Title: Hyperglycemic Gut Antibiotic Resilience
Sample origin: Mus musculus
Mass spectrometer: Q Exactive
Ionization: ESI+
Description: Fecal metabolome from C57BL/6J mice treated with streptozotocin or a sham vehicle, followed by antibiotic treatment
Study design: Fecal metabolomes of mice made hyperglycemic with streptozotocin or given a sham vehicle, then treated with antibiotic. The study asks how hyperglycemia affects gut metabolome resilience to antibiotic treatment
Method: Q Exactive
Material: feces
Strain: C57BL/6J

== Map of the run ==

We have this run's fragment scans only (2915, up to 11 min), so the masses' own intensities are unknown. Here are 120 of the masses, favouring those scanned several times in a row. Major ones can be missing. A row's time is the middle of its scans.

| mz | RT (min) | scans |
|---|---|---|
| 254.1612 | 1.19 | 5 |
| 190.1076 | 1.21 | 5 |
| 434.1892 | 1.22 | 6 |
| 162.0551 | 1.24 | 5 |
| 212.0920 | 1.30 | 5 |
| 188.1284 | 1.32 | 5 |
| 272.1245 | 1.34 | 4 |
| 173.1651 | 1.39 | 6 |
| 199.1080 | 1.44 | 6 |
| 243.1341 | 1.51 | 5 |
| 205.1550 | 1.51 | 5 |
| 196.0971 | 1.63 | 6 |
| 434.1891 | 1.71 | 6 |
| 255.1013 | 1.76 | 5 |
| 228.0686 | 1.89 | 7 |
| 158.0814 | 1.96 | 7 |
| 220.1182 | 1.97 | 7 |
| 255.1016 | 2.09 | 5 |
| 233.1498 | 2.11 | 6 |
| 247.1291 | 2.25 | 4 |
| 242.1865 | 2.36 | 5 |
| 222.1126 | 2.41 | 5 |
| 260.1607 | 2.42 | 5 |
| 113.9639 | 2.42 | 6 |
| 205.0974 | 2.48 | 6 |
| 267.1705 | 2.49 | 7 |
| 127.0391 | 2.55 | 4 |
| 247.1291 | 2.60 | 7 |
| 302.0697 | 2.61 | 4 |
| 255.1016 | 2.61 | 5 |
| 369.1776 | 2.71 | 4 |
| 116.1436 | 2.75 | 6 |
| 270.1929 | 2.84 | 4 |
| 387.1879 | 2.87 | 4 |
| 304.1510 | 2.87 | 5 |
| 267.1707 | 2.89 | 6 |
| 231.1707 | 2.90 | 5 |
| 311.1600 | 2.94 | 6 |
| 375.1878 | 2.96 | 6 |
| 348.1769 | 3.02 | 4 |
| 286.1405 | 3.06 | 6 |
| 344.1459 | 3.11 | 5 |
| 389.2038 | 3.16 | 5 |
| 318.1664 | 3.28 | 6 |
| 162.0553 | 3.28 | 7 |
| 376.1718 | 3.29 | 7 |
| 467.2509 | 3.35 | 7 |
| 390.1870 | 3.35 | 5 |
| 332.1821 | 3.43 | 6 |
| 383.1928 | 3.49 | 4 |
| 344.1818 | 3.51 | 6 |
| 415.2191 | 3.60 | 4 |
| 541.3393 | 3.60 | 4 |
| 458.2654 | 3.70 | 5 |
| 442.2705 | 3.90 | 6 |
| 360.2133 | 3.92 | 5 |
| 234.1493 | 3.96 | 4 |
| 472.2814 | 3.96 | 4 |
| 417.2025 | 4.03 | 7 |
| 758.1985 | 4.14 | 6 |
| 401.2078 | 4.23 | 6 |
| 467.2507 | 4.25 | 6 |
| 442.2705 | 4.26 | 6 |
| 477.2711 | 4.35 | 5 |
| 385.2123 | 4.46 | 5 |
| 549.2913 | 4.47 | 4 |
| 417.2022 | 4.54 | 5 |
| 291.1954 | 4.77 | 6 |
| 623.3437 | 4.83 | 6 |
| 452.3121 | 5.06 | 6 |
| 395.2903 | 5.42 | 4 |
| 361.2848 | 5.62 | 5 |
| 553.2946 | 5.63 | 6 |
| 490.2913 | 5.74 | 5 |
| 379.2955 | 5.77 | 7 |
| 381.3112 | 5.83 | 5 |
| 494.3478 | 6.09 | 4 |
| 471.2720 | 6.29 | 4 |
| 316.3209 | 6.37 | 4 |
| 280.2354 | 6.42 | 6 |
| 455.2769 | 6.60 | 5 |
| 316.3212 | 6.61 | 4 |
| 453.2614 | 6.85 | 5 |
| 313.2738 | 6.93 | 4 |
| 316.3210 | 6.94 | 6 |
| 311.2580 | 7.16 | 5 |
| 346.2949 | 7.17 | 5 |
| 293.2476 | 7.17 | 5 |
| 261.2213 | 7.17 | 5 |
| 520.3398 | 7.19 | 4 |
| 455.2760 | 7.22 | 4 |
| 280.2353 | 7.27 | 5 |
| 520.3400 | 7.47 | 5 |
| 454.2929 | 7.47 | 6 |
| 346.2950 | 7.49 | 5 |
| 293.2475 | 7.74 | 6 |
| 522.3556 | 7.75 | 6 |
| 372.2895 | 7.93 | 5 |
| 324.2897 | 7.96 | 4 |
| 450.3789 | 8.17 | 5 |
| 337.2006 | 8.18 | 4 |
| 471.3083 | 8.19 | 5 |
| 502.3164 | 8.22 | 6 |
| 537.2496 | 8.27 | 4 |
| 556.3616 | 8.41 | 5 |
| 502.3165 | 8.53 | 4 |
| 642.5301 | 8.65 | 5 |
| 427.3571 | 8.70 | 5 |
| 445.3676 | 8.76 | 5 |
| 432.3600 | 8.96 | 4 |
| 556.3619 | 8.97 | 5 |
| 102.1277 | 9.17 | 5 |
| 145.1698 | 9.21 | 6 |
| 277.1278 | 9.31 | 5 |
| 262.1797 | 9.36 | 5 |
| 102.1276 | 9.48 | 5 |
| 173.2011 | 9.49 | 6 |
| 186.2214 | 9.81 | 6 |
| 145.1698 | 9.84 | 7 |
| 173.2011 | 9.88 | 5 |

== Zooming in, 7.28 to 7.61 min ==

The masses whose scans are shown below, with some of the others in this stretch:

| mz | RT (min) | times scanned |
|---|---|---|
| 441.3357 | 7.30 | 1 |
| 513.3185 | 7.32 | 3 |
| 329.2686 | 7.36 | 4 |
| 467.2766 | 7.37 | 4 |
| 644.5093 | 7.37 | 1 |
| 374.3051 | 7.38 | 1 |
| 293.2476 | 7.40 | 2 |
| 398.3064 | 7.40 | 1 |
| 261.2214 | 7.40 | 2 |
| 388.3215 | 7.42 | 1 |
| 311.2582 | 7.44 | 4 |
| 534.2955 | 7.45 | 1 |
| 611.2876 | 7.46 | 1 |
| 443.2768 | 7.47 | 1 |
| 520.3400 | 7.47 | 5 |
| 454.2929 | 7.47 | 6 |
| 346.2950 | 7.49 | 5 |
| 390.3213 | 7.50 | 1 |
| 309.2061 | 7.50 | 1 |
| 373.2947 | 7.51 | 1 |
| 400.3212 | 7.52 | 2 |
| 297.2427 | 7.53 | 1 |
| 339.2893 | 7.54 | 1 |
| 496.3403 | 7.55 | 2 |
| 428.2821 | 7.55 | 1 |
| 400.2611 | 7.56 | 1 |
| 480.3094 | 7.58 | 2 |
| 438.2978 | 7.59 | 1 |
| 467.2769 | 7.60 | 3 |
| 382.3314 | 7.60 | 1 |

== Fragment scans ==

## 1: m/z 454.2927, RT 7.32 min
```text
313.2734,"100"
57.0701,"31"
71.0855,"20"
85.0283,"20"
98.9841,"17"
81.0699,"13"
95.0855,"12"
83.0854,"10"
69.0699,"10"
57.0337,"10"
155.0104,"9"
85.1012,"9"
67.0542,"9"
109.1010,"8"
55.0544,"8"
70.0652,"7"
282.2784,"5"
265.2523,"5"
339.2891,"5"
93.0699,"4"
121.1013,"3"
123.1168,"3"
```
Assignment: [M+H]+ of LPE 16:0, C21H44NO7P (rule-based lipid annotation). The spectrum gives chain length, not branching or attachment site.
Annotated peaks: 55.0544 = C4H7+; 57.0337 = C3H5O+; 57.0701 = C4H9+; 67.0542 = C5H7+; 69.0699 = C5H9+; 70.0652 = C4H8N+; 71.0855 = C5H11+; 81.0699 = C6H9+; 83.0854 = C6H11+; 85.0283 = C4H5O2+; 85.1012 = C6H13+; 95.0855 = C7H11+; 98.9841 = H4O4P+; 109.1010 = C8H13+; 155.0104 = C3H8O5P+; 265.2523 = C18H33O+; 282.2784 = C18H36NO+ (C3H9O6P lost); 313.2734 = C19H37O3+ (C2H8NO4P lost)

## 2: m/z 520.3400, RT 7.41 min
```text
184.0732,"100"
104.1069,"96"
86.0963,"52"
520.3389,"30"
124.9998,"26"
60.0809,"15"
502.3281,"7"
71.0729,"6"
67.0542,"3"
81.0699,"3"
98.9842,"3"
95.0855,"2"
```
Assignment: [M+H]+ of LPC 18:2, C26H50NO7P (rule-based lipid annotation). Double-bond position and branching are not determined.
Annotated peaks: 60.0809 = C3H10N+; 86.0963 = C5H12N+; 104.1069 = C5H14NO+; 124.9998 = C2H6O4P+; 184.0732 = C5H15NO4P+; 502.3281 = C26H49NO6P+ (H2O lost); 520.3389 = C26H51NO7P+ (precursor)

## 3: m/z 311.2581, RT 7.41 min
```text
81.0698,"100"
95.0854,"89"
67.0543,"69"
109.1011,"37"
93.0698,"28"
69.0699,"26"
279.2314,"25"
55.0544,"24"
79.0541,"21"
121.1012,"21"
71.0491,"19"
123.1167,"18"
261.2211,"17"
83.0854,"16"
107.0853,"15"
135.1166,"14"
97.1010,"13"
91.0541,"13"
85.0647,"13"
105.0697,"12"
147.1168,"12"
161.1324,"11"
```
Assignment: Ion formula C19H35O3+; adduct and structure open. (p = 1.00). Likely class: Fatty Acyls.
Annotated peaks: 55.0544 = C4H7+; 67.0543 = C5H7+; 69.0699 = C5H9+; 71.0491 = C4H7O+; 79.0541 = C6H7+; 81.0698 = C6H9+; 83.0854 = C6H11+; 85.0647 = C5H9O+; 91.0541 = C7H7+; 93.0698 = C7H9+; 95.0854 = C7H11+; 97.1010 = C7H13+; 105.0697 = C8H9+; 107.0853 = C8H11+; 109.1011 = C8H13+; 121.1012 = C9H13+ (C10H22O3 lost); 123.1167 = C9H15+ (C10H20O3 lost); 135.1166 = C10H15+ (C9H20O3 lost); 147.1168 = C11H15+; 161.1324 = C12H17+; 261.2211 = C18H29O+; 279.2314 = C18H31O2+ (CH4O lost)

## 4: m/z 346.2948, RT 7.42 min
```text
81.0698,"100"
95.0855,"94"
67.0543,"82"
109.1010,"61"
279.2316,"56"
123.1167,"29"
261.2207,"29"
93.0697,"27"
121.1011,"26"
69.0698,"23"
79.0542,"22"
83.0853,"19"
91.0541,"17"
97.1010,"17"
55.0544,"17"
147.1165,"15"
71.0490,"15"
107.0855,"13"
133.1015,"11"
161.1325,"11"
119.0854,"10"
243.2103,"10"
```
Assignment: Ion C19H40NO4+, likely [M+NH4]+ of C19H36O4; structure open. (p = 0.94).
Annotated peaks: 55.0544 = C4H7+; 67.0543 = C5H7+; 69.0698 = C5H9+; 71.0490 = C4H7O+; 79.0542 = C6H7+; 81.0698 = C6H9+; 83.0853 = C6H11+; 91.0541 = C7H7+; 93.0697 = C7H9+; 95.0855 = C7H11+; 97.1010 = C7H13+; 107.0855 = C8H11+; 109.1010 = C8H13+; 119.0854 = C9H11+; 121.1011 = C9H13+; 123.1167 = C9H15+; 133.1015 = C10H13+; 147.1165 = C11H15+; 161.1325 = C12H17+; 243.2103 = C18H27+; 261.2207 = C18H29O+; 279.2316 = C18H31O2+

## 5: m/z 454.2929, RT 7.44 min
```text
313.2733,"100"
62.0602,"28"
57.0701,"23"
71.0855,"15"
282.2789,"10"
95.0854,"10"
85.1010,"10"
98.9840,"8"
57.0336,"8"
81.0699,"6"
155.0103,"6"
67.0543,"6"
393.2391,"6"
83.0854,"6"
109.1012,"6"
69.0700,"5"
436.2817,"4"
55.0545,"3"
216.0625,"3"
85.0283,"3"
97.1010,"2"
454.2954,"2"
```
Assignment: [M+H]+ of LPE 16:0, C21H44NO7P (rule-based lipid annotation).
Annotated peaks: 57.0336 = C3H5O+; 57.0701 = C4H9+; 62.0602 = C2H8NO+; 67.0543 = C5H7+; 69.0700 = C5H9+; 71.0855 = C5H11+; 81.0699 = C6H9+; 83.0854 = C6H11+; 85.1010 = C6H13+; 95.0854 = C7H11+; 98.9840 = H4O4P+; 109.1012 = C8H13+; 155.0103 = C3H8O5P+; 282.2789 = C18H36NO+ (C3H9O6P lost); 313.2733 = C19H37O3+ (C2H8NO4P lost); 393.2391 = C19H38O6P+ (C2H7NO lost); 436.2817 = C21H43NO6P+ (H2O lost); 454.2954 = C21H45NO7P+ (precursor)

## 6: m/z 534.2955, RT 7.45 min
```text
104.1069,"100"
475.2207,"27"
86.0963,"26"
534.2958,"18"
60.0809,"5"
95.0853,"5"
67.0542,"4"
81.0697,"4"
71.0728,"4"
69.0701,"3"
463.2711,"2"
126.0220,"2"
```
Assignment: Probably LPC 16:0, C24H50NO7P, as [M+K]+. (p = 0.80).
Annotated peaks: 60.0809 = C3H10N+; 67.0542 = C5H7+; 81.0697 = C6H9+; 86.0963 = C5H12N+; 95.0853 = C7H11+; 104.1069 = C5H14NO+; 475.2207 = C21H41KO7P+ (C3H9N lost); 534.2958 = C24H50KNO7P+ (precursor)

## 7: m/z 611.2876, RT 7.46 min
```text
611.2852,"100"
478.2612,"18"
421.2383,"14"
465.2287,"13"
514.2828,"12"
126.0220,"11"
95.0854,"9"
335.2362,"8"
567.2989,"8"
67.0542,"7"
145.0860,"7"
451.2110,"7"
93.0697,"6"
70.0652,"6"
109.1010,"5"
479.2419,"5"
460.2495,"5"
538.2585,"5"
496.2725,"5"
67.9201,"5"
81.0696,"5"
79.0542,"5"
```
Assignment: Ion formula probably C33H40N4NaO6+. This ion alone may not settle the call. (p = 0.51).
Annotated peaks: 67.0542 = C5H7+; 70.0652 = C4H8N+; 79.0542 = C6H7+; 81.0696 = C6H9+; 93.0697 = C7H9+; 95.0854 = C7H11+; 109.1010 = C8H13+; 145.0860 = C7H13O3+; 335.2362 = C24H31O+; 460.2495 = C29H34NO4+ (C4H6N3NaO2 lost); 478.2612 = C32H34N2O2+•; 479.2419 = C28H32N4NaO2+ (C5H8O4 lost); 496.2725 = C32H36N2O3+•; 514.2828 = C32H38N2O4+•; 538.2585 = C32H37NNaO5+ (CH3N3O lost); 611.2852 = C33H40N4NaO6+ (precursor)

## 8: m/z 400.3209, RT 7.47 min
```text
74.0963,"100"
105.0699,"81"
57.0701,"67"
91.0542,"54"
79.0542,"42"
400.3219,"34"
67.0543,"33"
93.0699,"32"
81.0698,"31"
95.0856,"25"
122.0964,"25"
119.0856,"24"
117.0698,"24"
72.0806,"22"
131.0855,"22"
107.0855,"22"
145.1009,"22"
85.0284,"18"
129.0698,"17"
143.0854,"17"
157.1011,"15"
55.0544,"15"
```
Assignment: Ion formula probably C26H42NO2+. (p = 0.74).
Annotated peaks: 55.0544 = C4H7+; 57.0701 = C4H9+; 67.0543 = C5H7+; 72.0806 = C4H10N+; 74.0963 = C4H12N+; 79.0542 = C6H7+; 81.0698 = C6H9+; 85.0284 = C4H5O2+; 91.0542 = C7H7+; 93.0699 = C7H9+; 95.0856 = C7H11+; 105.0699 = C8H9+; 107.0855 = C8H11+; 117.0698 = C9H9+; 119.0856 = C9H11+; 122.0964 = C8H12N+; 129.0698 = C10H9+; 131.0855 = C10H11+; 143.0854 = C11H11+; 145.1009 = C11H13+; 157.1011 = C12H13+; 400.3219 = C26H42NO2+ (precursor)

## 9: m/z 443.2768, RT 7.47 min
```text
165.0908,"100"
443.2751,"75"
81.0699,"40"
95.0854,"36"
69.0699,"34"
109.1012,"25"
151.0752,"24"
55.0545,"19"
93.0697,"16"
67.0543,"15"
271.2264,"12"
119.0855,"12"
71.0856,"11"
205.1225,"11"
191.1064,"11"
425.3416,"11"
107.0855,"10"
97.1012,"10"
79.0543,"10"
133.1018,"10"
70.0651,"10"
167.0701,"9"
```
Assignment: Ion formula probably C25H40NaO5+. (p = 0.59).
Annotated peaks: 55.0545 = C4H7+; 67.0543 = C5H7+; 69.0699 = C5H9+; 71.0856 = C5H11+; 79.0543 = C6H7+; 81.0699 = C6H9+; 93.0697 = C7H9+; 95.0854 = C7H11+; 97.1012 = C7H13+; 107.0855 = C8H11+; 109.1012 = C8H13+; 119.0855 = C9H11+; 133.1018 = C10H13+; 151.0752 = C9H11O2+; 165.0908 = C10H13O2+; 167.0701 = C9H11O3+; 191.1064 = C12H15O2+; 205.1225 = C13H17O2+; 271.2264 = C16H31O3+ (C9H9NaO2 lost); 443.2751 = C25H40NaO5+ (precursor)

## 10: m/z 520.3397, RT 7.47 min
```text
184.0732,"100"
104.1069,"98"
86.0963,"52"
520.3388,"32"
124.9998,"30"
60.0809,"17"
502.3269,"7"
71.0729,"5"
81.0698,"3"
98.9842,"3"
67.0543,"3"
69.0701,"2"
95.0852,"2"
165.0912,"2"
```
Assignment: LPC 18:2, C26H50NO7P, [M+H]+; lysophosphatidylcholine by its class-specific fragments.
Annotated peaks: 60.0809 = C3H10N+; 86.0963 = C5H12N+; 104.1069 = C5H14NO+; 124.9998 = C2H6O4P+; 184.0732 = C5H15NO4P+; 502.3269 = C26H49NO6P+ (H2O lost); 520.3388 = C26H51NO7P+ (precursor)

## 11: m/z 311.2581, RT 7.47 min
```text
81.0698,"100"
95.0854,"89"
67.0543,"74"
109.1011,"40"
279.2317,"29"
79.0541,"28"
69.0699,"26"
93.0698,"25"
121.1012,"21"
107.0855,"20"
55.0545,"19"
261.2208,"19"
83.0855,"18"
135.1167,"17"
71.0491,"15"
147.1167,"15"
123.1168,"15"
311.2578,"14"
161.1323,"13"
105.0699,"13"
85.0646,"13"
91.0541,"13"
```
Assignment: Comes out with scan 4, and together they fit one molecule, C19H36O4, as [M+NH4]+ there and [M+H-H2O]+ here. So this ion is probably C19H35O3+.
Annotated peaks: 55.0545 = C4H7+; 67.0543 = C5H7+; 69.0699 = C5H9+; 71.0491 = C4H7O+; 79.0541 = C6H7+; 81.0698 = C6H9+; 83.0855 = C6H11+; 85.0646 = C5H9O+; 91.0541 = C7H7+; 93.0698 = C7H9+; 95.0854 = C7H11+; 105.0699 = C8H9+; 107.0855 = C8H11+; 109.1011 = C8H13+; 121.1012 = C9H13+ (C10H22O3 lost); 123.1168 = C9H15+ (C10H20O3 lost); 135.1167 = C10H15+ (C9H20O3 lost); 147.1167 = C11H15+; 161.1323 = C12H17+; 261.2208 = C18H29O+; 279.2317 = C18H31O2+ (CH4O lost); 311.2578 = C19H35O3+ (precursor)

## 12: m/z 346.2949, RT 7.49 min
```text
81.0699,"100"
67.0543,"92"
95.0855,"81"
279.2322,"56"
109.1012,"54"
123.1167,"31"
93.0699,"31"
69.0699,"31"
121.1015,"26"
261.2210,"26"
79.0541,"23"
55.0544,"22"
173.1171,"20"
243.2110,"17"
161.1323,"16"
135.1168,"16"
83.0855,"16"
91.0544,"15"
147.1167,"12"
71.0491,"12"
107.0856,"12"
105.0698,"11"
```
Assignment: Ion C19H40NO4+, likely [M+NH4]+ of C19H36O4; structure open. (p = 0.94).
Annotated peaks: 55.0544 = C4H7+; 67.0543 = C5H7+; 69.0699 = C5H9+; 71.0491 = C4H7O+; 79.0541 = C6H7+; 81.0699 = C6H9+; 83.0855 = C6H11+; 91.0544 = C7H7+; 93.0699 = C7H9+; 95.0855 = C7H11+; 105.0698 = C8H9+; 107.0856 = C8H11+; 109.1012 = C8H13+; 121.1015 = C9H13+; 123.1167 = C9H15+; 135.1168 = C10H15+; 147.1167 = C11H15+; 161.1323 = C12H17+; 173.1171 = C9H17O3+ (C10H23NO lost); 243.2110 = C18H27+; 261.2210 = C18H29O+; 279.2322 = C18H31O2+

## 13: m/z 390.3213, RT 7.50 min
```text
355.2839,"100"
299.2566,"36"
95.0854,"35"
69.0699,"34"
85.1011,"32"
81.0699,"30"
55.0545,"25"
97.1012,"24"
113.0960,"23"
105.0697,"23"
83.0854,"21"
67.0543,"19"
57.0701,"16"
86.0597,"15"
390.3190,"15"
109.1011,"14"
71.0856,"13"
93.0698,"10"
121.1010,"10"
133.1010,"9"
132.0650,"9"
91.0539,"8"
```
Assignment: Ion formula C21H44NO5+; adduct and structure open. (p = 1.00). Likely class: Glycerolipids.
Annotated peaks: 55.0545 = C4H7+; 57.0701 = C4H9+; 67.0543 = C5H7+; 69.0699 = C5H9+; 71.0856 = C5H11+; 81.0699 = C6H9+; 83.0854 = C6H11+; 85.1011 = C6H13+; 91.0539 = C7H7+; 93.0698 = C7H9+; 95.0854 = C7H11+; 97.1012 = C7H13+; 105.0697 = C8H9+; 109.1011 = C8H13+; 113.0960 = C7H13O+; 121.1010 = C9H13+; 133.1010 = C10H13+; 299.2566 = C18H35O3+ (C3H9NO2 lost); 355.2839 = C21H39O4+ (H2O + NH3 lost); 390.3190 = C21H44NO5+ (precursor)

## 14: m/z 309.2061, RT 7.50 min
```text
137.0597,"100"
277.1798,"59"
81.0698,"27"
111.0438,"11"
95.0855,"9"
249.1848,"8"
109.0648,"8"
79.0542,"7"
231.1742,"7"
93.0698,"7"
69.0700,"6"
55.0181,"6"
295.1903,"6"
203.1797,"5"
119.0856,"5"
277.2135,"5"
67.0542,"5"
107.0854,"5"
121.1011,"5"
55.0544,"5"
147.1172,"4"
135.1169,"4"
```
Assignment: Ion C18H29O4+, likely [M+H]+ of C18H28O4; structure open. (p = 0.78).
Annotated peaks: 55.0181 = C3H3O+; 55.0544 = C4H7+; 67.0542 = C5H7+; 69.0700 = C5H9+; 79.0542 = C6H7+; 81.0698 = C6H9+; 93.0698 = C7H9+; 95.0855 = C7H11+; 107.0854 = C8H11+; 109.0648 = C7H9O+; 111.0438 = C6H7O2+ (C12H22O2 lost); 119.0856 = C9H11+ (C9H18O4 lost); 121.1011 = C9H13+ (C9H16O4 lost); 137.0597 = C8H9O2+ (C10H20O2 lost); 203.1797 = C15H23+ (C3H6O4 lost); 231.1742 = C16H23O+ (C2H6O3 lost); 249.1848 = C16H25O2+ (C2H4O2 lost); 277.1798 = C17H25O3+ (CH4O lost); 295.1903 = C17H27O4+ (CH2 lost)

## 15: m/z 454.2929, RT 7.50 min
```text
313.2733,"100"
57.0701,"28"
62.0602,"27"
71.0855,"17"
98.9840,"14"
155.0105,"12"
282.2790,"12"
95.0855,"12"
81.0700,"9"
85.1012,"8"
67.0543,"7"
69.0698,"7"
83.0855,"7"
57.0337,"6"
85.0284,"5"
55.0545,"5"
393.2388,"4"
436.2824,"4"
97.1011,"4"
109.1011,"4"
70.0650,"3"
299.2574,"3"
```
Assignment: Level 3: LPE 16:0 | C21H44NO7P | [M+H]+.
Annotated peaks: 55.0545 = C4H7+; 57.0337 = C3H5O+; 57.0701 = C4H9+; 62.0602 = C2H8NO+; 67.0543 = C5H7+; 69.0698 = C5H9+; 71.0855 = C5H11+; 81.0700 = C6H9+; 83.0855 = C6H11+; 85.0284 = C4H5O2+; 85.1012 = C6H13+; 95.0855 = C7H11+; 98.9840 = H4O4P+; 155.0105 = C3H8O5P+; 282.2790 = C18H36NO+ (C3H9O6P lost); 313.2733 = C19H37O3+ (C2H8NO4P lost); 393.2388 = C19H38O6P+ (C2H7NO lost)

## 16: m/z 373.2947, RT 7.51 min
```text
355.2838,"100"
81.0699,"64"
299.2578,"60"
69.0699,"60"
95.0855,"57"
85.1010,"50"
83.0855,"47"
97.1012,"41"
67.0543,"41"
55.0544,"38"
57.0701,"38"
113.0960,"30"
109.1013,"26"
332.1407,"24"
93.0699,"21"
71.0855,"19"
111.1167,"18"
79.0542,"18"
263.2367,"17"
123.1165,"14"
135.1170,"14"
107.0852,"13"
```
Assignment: Probably MG 18:1;O, C21H40O5, as [M+H]+. (p = 0.79).
Annotated peaks: 55.0544 = C4H7+; 57.0701 = C4H9+; 67.0543 = C5H7+; 69.0699 = C5H9+; 71.0855 = C5H11+; 79.0542 = C6H7+; 81.0699 = C6H9+; 83.0855 = C6H11+; 85.1010 = C6H13+; 93.0699 = C7H9+; 95.0855 = C7H11+; 97.1012 = C7H13+; 107.0852 = C8H11+; 109.1013 = C8H13+; 111.1167 = C8H15+; 113.0960 = C7H13O+; 123.1165 = C9H15+; 135.1170 = C10H15+; 263.2367 = C18H31O+; 299.2578 = C18H35O3+ (C3H6O2 lost); 355.2838 = C21H39O4+ (H2O lost)

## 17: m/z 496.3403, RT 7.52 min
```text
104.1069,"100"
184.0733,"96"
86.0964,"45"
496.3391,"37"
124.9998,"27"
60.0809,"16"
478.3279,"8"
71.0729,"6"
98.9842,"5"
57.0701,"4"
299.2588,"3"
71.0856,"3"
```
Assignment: lysophosphatidylcholine; LPC 16:0; C24H50NO7P; [M+H]+.
Annotated peaks: 60.0809 = C3H10N+; 86.0964 = C5H12N+; 98.9842 = H4O4P+; 104.1069 = C5H14NO+; 124.9998 = C2H6O4P+; 184.0733 = C5H15NO4P+; 478.3279 = C24H49NO6P+ (H2O lost); 496.3391 = C24H51NO7P+ (precursor)

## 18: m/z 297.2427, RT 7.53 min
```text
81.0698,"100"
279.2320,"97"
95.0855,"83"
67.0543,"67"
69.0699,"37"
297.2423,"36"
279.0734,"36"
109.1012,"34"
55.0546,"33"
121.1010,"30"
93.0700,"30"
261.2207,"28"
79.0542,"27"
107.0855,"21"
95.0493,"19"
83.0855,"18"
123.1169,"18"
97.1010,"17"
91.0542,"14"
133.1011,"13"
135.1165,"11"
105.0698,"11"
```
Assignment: Ion formula C18H33O3+; adduct and structure open. (p = 1.00).
Annotated peaks: 55.0546 = C4H7+; 67.0543 = C5H7+; 69.0699 = C5H9+; 79.0542 = C6H7+; 81.0698 = C6H9+; 83.0855 = C6H11+; 91.0542 = C7H7+; 93.0700 = C7H9+; 95.0493 = C6H7O+; 95.0855 = C7H11+; 97.1010 = C7H13+; 105.0698 = C8H9+; 107.0855 = C8H11+ (C10H22O3 lost); 109.1012 = C8H13+ (C10H20O3 lost); 121.1010 = C9H13+ (C9H20O3 lost); 123.1169 = C9H15+ (C9H18O3 lost); 133.1011 = C10H13+; 135.1165 = C10H15+ (C8H18O3 lost); 261.2207 = C18H29O+ (2 H2O lost); 279.2320 = C18H31O2+ (H2O lost); 297.2423 = C18H33O3+ (precursor)

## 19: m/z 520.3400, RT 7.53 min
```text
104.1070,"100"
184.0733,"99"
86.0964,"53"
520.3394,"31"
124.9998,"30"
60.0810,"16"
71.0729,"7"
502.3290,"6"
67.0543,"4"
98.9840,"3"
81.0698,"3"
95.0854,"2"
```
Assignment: lysophosphatidylcholine; LPC 18:2; C26H50NO7P; [M+H]+. Double-bond position and branching are not determined.
Annotated peaks: 60.0810 = C3H10N+; 67.0543 = C5H7+; 86.0964 = C5H12N+; 104.1070 = C5H14NO+; 124.9998 = C2H6O4P+; 184.0733 = C5H15NO4P+; 502.3290 = C26H49NO6P+ (H2O lost); 520.3394 = C26H51NO7P+ (precursor)

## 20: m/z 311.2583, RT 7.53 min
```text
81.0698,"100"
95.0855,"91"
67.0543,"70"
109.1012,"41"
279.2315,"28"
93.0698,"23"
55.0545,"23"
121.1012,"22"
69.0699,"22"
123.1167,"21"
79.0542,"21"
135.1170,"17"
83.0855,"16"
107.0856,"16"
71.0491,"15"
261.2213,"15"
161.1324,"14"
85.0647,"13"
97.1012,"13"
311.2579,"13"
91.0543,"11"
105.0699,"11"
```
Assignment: Appears at about the same time as scan 4, and together they fit one molecule, C19H36O4, as [M+NH4]+ there and [M+H-H2O]+ here. The ion is then C19H35O3+.
Annotated peaks: 55.0545 = C4H7+; 67.0543 = C5H7+; 69.0699 = C5H9+; 71.0491 = C4H7O+; 79.0542 = C6H7+; 81.0698 = C6H9+; 83.0855 = C6H11+; 85.0647 = C5H9O+; 91.0543 = C7H7+; 93.0698 = C7H9+; 95.0855 = C7H11+; 97.1012 = C7H13+; 105.0699 = C8H9+; 107.0856 = C8H11+; 109.1012 = C8H13+; 121.1012 = C9H13+ (C10H22O3 lost); 123.1167 = C9H15+ (C10H20O3 lost); 135.1170 = C10H15+ (C9H20O3 lost); 161.1324 = C12H17+; 261.2213 = C18H29O+; 279.2315 = C18H31O2+ (CH4O lost); 311.2579 = C19H35O3+ (precursor)

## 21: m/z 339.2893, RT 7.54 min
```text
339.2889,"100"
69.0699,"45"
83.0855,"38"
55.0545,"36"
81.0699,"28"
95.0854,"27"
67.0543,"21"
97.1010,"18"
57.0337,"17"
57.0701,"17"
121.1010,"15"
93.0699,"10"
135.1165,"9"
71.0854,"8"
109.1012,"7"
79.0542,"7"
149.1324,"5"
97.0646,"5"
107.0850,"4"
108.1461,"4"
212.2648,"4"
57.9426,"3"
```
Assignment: Ion formula C21H39O3+; adduct and structure open. (p = 1.00). Likely class: Glycerolipids. May be an in-source fragment.
Annotated peaks: 55.0545 = C4H7+; 57.0337 = C3H5O+; 57.0701 = C4H9+; 67.0543 = C5H7+; 69.0699 = C5H9+; 71.0854 = C5H11+; 79.0542 = C6H7+; 81.0699 = C6H9+; 83.0855 = C6H11+; 93.0699 = C7H9+; 95.0854 = C7H11+; 97.0646 = C6H9O+; 97.1010 = C7H13+; 107.0850 = C8H11+; 109.1012 = C8H13+; 121.1010 = C9H13+; 135.1165 = C10H15+; 149.1324 = C11H17+ (C10H22O3 lost); 339.2889 = C21H39O3+ (precursor)

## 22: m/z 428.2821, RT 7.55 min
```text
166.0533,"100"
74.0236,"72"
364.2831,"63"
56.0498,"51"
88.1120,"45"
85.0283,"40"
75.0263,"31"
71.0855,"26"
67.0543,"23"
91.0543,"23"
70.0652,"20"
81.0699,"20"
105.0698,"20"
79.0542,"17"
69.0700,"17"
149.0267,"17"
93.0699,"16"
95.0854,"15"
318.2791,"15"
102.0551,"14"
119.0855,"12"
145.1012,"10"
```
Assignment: Ion formula probably C23H42NO4S+. (p = 0.69).
Annotated peaks: 56.0498 = C3H6N+; 67.0543 = C5H7+; 69.0700 = C5H9+; 70.0652 = C4H8N+; 71.0855 = C5H11+; 74.0236 = C2H4NO2+; 79.0542 = C6H7+; 81.0699 = C6H9+; 85.0283 = C4H5O2+; 88.1120 = C5H14N+; 91.0543 = C7H7+; 93.0699 = C7H9+; 95.0854 = C7H11+; 102.0551 = C4H8NO2+; 105.0698 = C8H9+; 119.0855 = C9H11+; 145.1012 = C11H13+; 149.0267 = C5H9O3S+; 166.0533 = C5H12NO3S+; 318.2791 = C21H36NO+ (C2H6O3S lost); 364.2831 = C22H38NO3+ (CH4OS lost)

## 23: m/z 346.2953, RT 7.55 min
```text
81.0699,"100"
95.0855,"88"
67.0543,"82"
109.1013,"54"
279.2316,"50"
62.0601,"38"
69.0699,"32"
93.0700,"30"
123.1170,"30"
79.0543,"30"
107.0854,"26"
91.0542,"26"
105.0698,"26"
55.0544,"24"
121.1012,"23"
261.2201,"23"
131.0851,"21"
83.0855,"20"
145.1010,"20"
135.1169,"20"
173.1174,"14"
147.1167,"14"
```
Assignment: Ion formula C19H40NO4+; adduct and structure open. (p = 0.99).
Annotated peaks: 55.0544 = C4H7+; 67.0543 = C5H7+; 69.0699 = C5H9+; 79.0543 = C6H7+; 81.0699 = C6H9+; 83.0855 = C6H11+; 91.0542 = C7H7+; 93.0700 = C7H9+; 95.0855 = C7H11+; 105.0698 = C8H9+; 107.0854 = C8H11+; 109.1013 = C8H13+; 121.1012 = C9H13+; 123.1170 = C9H15+; 131.0851 = C10H11+; 135.1169 = C10H15+; 145.1010 = C11H13+; 147.1167 = C11H15+; 173.1174 = C9H17O3+ (C10H23NO lost); 261.2201 = C18H29O+; 279.2316 = C18H31O2+

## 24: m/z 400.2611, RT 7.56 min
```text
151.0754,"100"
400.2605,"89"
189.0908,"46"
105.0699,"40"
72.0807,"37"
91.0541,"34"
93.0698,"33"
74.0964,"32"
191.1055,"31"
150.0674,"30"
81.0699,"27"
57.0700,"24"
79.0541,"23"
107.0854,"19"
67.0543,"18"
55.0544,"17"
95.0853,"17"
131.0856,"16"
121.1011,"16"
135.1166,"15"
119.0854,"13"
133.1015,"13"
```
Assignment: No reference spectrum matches. Tentative formulas, best first: C21H39NO4P+, score 0.61. If C21H39NO4P+: fragments: 135.1166 C10H15+, 133.1015 C10H13+, 131.0856 C10H11+, 121.1011 C9H13+, 119.0854 C9H11+, 107.0854 C8H11+, 105.0699 C8H9+, 95.0853 C7H11+, 93.0698 C7H9+, 91.0541 C7H7+, 81.0699 C6H9+, 79.0541 C6H7+, 74.0964 C4H12N+, 72.0807 C4H10N+, 67.0543 C5H7+, 57.0700 C4H9+, 55.0544 C4H7+.

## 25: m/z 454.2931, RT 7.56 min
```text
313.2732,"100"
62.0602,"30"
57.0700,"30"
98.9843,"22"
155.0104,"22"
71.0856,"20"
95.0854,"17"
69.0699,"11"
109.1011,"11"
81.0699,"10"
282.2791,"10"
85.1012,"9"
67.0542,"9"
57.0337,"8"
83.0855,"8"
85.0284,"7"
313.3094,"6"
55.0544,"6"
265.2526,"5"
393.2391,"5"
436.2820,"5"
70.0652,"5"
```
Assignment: lysophosphatidylethanolamine; LPE 16:0; C21H44NO7P; [M+H]+. The spectrum gives chain length, not branching or attachment site.
Annotated peaks: 55.0544 = C4H7+; 57.0337 = C3H5O+; 57.0700 = C4H9+; 62.0602 = C2H8NO+; 67.0542 = C5H7+; 69.0699 = C5H9+; 70.0652 = C4H8N+; 71.0856 = C5H11+; 81.0699 = C6H9+; 83.0855 = C6H11+; 85.0284 = C4H5O2+; 85.1012 = C6H13+; 95.0854 = C7H11+; 98.9843 = H4O4P+; 109.1011 = C8H13+; 155.0104 = C3H8O5P+; 265.2526 = C18H33O+; 282.2791 = C18H36NO+ (C3H9O6P lost); 313.2732 = C19H37O3+ (C2H8NO4P lost); 313.3094 = C20H41O2+ (CH4NO5P lost); 393.2391 = C19H38O6P+ (C2H7NO lost); 436.2820 = C21H43NO6P+ (H2O lost)

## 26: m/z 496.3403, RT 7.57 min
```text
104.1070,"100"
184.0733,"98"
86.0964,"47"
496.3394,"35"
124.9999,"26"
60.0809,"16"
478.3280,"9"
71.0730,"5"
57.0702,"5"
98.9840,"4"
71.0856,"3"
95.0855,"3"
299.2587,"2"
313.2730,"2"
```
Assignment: Lipid: LPC 16:0 (C24H50NO7P, [M+H]+).
Annotated peaks: 57.0702 = C4H9+; 60.0809 = C3H10N+; 86.0964 = C5H12N+; 104.1070 = C5H14NO+; 124.9999 = C2H6O4P+; 184.0733 = C5H15NO4P+; 478.3280 = C24H49NO6P+ (H2O lost); 496.3394 = C24H51NO7P+ (precursor)

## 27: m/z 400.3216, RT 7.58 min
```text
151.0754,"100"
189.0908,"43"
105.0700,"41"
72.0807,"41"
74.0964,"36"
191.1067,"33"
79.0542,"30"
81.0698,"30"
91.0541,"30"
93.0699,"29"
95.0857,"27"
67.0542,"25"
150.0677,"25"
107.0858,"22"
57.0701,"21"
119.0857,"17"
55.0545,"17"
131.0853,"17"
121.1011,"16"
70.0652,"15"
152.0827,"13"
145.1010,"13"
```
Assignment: Ion formula probably C26H42NO2+. (p = 0.53).
Annotated peaks: 55.0545 = C4H7+; 57.0701 = C4H9+; 67.0542 = C5H7+; 70.0652 = C4H8N+; 72.0807 = C4H10N+; 74.0964 = C4H12N+; 79.0542 = C6H7+; 81.0698 = C6H9+; 91.0541 = C7H7+; 93.0699 = C7H9+; 95.0857 = C7H11+; 105.0700 = C8H9+; 107.0858 = C8H11+; 119.0857 = C9H11+; 121.1011 = C9H13+; 131.0853 = C10H11+; 145.1010 = C11H13+; 150.0677 = C9H10O2+•; 151.0754 = C9H11O2+; 152.0827 = C9H12O2+•; 189.0908 = C12H13O2+; 191.1067 = C12H15O2+

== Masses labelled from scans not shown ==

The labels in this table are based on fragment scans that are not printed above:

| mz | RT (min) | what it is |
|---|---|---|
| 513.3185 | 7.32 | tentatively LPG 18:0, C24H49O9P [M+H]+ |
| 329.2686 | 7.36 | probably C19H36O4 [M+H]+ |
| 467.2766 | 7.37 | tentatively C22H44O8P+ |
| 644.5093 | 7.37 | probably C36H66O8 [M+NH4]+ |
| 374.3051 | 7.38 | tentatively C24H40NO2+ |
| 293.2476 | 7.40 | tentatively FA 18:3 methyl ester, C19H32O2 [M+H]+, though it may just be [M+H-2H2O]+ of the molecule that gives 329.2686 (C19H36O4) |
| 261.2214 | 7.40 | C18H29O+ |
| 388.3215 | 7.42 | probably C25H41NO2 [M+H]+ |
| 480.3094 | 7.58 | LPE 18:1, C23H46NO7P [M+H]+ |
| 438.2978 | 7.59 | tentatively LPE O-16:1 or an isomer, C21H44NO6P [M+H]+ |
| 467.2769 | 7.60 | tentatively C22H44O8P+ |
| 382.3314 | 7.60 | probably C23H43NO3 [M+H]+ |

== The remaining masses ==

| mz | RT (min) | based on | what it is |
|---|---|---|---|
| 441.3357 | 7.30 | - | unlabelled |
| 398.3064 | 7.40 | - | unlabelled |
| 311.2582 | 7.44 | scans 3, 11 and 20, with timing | probably [M+H-H2O]+ of the molecule that gives 346.2950 (C19H36O4) |
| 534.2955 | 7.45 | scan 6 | likely LPC 16:0, C24H50NO7P [M+K]+ |
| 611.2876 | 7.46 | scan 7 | tentatively C33H40N4NaO6+ |
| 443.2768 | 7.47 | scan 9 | tentatively C25H40NaO5+ |
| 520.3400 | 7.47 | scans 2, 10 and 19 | LPC 18:2, C26H50NO7P [M+H]+ |
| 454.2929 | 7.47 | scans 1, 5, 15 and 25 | LPE 16:0, C21H44NO7P [M+H]+ |
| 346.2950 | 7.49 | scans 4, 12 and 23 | probably C19H36O4 [M+NH4]+ |
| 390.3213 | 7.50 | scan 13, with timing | probably [M+NH4]+ of the molecule that gives 373.2947 (likely MG 18:1;O) |
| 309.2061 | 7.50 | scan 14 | probably C18H28O4 [M+H]+ |
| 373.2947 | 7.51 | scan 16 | likely MG 18:1;O, C21H40O5 [M+H]+ |
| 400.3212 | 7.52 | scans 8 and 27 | tentatively C26H42NO2+ |
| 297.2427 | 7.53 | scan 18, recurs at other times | C18H33O3+ (perhaps background, or a peak's tail) |
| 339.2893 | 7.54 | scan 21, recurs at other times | C21H39O3+ (perhaps background, or a peak's tail) |
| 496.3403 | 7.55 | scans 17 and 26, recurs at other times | LPC 16:0, C24H50NO7P [M+H]+ (perhaps background, or a peak's tail) |
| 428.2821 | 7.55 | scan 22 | tentatively C23H42NO4S+ |
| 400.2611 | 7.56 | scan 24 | unlabelled |

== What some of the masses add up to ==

- At 7.49 min, 2 masses probably come from one molecule, C19H36O4: 346.2950 [M+NH4]+ and 311.2582 [M+H-H2O]+.
- At 7.51 min, 2 masses probably come from one molecule, likely MG 18:1;O (C21H40O5): 373.2947 [M+H]+ and 390.3213 [M+NH4]+.